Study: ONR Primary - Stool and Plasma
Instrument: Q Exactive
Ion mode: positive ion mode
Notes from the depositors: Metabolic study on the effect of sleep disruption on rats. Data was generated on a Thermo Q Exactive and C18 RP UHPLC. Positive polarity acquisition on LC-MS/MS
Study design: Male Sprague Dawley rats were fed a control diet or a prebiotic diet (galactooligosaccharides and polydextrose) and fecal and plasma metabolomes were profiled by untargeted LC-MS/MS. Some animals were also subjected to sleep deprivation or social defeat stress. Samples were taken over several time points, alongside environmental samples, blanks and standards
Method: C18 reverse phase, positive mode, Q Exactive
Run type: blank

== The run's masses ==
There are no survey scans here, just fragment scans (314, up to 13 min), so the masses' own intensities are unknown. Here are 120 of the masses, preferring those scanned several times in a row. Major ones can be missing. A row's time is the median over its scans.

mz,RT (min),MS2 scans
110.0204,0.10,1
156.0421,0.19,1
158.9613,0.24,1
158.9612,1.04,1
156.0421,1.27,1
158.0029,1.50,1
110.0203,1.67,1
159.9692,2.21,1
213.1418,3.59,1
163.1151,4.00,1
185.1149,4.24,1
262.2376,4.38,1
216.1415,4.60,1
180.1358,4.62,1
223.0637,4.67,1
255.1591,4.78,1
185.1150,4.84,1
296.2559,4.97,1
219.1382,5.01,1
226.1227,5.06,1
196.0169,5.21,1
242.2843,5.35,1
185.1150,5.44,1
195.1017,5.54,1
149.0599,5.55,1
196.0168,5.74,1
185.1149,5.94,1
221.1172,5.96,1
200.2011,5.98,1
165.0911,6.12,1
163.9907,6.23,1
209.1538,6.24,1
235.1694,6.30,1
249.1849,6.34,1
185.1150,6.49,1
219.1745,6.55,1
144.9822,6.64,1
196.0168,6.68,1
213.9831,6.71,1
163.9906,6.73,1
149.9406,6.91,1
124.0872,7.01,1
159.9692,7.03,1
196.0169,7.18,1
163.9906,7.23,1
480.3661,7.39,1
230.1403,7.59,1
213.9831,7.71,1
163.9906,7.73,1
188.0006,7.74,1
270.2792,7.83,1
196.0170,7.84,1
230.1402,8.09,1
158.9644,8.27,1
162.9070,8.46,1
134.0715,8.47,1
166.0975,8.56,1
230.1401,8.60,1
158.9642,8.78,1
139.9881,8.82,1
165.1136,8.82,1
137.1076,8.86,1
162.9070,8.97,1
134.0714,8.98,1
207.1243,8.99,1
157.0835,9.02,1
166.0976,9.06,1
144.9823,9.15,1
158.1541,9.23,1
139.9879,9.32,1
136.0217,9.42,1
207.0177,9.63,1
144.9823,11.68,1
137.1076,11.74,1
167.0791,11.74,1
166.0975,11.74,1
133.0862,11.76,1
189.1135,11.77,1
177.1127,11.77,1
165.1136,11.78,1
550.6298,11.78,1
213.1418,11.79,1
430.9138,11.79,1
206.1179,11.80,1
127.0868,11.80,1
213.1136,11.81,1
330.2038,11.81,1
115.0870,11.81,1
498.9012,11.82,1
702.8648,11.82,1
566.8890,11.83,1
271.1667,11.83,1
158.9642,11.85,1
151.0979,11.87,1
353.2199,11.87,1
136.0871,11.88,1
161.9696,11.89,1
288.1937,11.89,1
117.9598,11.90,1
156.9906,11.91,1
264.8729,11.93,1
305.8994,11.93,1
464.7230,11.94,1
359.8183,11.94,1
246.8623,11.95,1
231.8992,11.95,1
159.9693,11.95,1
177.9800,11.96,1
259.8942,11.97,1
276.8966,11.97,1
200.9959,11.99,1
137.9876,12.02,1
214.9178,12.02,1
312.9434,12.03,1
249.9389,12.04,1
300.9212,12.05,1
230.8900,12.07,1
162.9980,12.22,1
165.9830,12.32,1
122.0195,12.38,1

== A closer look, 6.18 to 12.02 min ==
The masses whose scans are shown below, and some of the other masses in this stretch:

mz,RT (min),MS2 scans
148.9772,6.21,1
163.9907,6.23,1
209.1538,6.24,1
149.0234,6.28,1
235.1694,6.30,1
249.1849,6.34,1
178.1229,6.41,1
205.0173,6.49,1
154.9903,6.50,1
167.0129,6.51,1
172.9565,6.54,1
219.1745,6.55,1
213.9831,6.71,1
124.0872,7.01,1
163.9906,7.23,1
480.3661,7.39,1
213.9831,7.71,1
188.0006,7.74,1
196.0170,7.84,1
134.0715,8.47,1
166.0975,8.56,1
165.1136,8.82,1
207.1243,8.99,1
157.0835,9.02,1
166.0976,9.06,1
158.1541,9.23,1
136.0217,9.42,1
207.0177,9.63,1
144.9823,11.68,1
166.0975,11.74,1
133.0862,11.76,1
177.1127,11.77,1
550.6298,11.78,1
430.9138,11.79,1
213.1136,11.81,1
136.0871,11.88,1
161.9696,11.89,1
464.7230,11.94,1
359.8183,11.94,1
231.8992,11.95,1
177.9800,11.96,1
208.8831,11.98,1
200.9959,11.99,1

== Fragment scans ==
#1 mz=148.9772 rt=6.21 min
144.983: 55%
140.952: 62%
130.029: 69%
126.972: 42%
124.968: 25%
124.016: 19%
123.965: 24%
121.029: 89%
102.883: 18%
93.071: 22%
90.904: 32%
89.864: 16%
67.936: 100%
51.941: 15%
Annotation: Likely inorganic or metal-containing ion. This scan alone may not settle the call. (p = 0.76)

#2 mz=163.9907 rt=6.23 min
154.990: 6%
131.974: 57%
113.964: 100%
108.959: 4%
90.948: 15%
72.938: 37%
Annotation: Likely inorganic or metal-containing ion. (p = 0.80)

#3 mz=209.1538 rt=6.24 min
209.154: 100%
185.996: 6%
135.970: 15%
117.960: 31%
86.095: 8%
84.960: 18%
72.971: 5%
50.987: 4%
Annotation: Likely inorganic or metal-containing ion. (p = 0.80)

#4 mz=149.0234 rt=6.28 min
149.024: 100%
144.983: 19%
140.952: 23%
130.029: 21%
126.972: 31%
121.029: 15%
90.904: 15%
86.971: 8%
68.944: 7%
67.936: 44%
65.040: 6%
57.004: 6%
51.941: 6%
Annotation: Ion formula C8H5O3+; adduct and structure open. This scan alone may not settle the call.

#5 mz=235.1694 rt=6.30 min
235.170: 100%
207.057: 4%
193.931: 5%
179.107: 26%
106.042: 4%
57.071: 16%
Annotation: C15H23O2+; most likely C15H22O2 as [M+H]+. No structure assigned. (p = 0.84).
Fragment ions: 57.071 C4H9+; 106.042 C7H6O+•; 179.107 C11H15O2+ (loss of C4H8); 235.170 C15H23O2+ (precursor)
Ranked candidates for C15H22O2 [M+H]+: 3,5-Ditert-butyl-4-hydroxybenzaldehyde, CC(C)(C)c1cc(C=O)cc(C(C)(C)C)c1O 0.26; 3,5-Di-tert-butylsalicylaldehyde, CC(C)(C)c1cc(C=O)c(O)c(C(C)(C)C)c1 0.08; butan-2-yl 4-tert-butylbenzoate, CCC(C)OC(=O)c1ccc(C(C)(C)C)cc1 0.03; 2-methylpropyl 4-butylbenzoate, CCCCc1ccc(C(=O)OCC(C)C)cc1 0.03; none of these 0.60

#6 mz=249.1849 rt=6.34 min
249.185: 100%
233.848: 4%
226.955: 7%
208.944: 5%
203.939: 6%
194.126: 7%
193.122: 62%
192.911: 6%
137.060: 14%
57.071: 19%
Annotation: C16H25O2+; most likely C16H24O2 as [M+H]+. No structure assigned. This scan alone may not settle the call. (p = 0.88).
Fragment ions: 57.071 C4H9+; 137.060 C8H9O2+; 193.122 C12H17O2+ (loss of C4H8); 249.185 C16H25O2+ (precursor)

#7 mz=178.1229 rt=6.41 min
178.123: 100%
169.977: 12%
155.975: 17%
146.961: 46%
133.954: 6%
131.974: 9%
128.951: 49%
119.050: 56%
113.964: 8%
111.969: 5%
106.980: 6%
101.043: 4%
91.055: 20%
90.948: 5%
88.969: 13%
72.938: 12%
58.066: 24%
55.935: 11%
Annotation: Tentative composition C11H16NO+.

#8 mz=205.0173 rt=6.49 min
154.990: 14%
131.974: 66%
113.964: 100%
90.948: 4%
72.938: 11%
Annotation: Likely inorganic or metal-containing ion. (p = 0.80)

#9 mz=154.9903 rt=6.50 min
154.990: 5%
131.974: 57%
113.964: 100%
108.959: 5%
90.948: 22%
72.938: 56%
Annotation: Likely inorganic or metal-containing ion. (p = 0.80)

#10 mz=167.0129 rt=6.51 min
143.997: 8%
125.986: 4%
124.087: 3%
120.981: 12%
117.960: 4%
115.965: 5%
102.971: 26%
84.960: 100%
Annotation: Likely inorganic or metal-containing ion. (p = 0.80)

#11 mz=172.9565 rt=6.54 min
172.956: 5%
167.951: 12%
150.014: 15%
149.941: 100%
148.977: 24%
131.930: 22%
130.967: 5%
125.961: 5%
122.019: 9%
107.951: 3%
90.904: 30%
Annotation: Likely inorganic or metal-containing ion. (p = 0.80)

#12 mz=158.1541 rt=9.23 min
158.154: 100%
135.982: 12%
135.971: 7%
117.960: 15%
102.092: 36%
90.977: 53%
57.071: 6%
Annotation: C9H20NO+; most likely C9H19NO as [M+H]+. No structure assigned.

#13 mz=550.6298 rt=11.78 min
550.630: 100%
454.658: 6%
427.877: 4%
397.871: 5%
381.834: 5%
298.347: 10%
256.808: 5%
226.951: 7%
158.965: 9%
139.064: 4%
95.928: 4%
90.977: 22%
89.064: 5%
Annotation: Likely inorganic or metal-containing ion. (p = 0.65)

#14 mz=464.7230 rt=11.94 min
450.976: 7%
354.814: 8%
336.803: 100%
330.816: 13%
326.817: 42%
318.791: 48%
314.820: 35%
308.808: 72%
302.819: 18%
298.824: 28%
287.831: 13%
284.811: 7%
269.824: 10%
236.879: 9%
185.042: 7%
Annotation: Likely inorganic or metal-containing ion. (p = 0.80)

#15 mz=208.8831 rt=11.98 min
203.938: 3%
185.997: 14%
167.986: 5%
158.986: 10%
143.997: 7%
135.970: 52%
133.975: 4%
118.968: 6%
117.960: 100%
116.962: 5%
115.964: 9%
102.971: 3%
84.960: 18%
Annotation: Likely inorganic or metal-containing ion. (p = 0.80)

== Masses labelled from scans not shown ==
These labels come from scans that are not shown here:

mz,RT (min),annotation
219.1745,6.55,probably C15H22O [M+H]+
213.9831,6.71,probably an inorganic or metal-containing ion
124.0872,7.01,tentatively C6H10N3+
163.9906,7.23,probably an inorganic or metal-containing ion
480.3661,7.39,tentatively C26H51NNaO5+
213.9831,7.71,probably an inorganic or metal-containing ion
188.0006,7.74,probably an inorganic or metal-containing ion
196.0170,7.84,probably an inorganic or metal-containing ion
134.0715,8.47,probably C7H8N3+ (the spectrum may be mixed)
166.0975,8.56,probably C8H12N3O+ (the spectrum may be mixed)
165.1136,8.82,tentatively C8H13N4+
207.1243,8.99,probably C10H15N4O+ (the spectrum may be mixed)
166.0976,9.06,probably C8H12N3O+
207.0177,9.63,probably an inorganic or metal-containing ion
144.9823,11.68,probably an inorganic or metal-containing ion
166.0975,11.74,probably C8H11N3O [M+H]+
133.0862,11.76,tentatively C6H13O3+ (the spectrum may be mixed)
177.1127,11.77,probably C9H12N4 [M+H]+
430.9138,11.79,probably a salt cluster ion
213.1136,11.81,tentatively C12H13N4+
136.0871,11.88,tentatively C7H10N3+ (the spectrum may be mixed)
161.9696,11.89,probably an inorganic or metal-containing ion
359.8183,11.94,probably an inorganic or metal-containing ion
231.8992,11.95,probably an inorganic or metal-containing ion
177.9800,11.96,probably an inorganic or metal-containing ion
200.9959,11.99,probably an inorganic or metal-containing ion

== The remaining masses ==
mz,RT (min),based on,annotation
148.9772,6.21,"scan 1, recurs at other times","probably an inorganic or metal-containing ion (perhaps background, or a peak's tail)"
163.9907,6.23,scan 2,probably an inorganic or metal-containing ion
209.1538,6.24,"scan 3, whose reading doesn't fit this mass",unknown
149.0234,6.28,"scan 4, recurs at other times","probably C8H5O3+ (perhaps background, or a peak's tail)"
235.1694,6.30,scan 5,probably C15H22O2 [M+H]+
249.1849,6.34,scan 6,probably C16H24O2 [M+H]+
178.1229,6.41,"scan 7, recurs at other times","tentatively C11H16NO+ (perhaps background, or a peak's tail)"
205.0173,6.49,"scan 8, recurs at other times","probably an inorganic or metal-containing ion (perhaps background, or a peak's tail)"
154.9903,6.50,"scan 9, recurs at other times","probably an inorganic or metal-containing ion (perhaps background, or a peak's tail)"
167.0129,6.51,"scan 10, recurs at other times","probably an inorganic or metal-containing ion (perhaps background, or a peak's tail)"
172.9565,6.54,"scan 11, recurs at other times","probably an inorganic or metal-containing ion (perhaps background, or a peak's tail)"
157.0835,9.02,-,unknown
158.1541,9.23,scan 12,probably C9H19NO [M+H]+
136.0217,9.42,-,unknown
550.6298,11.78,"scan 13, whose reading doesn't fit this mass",unknown
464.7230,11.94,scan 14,probably an inorganic or metal-containing ion
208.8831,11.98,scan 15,probably an inorganic or metal-containing ion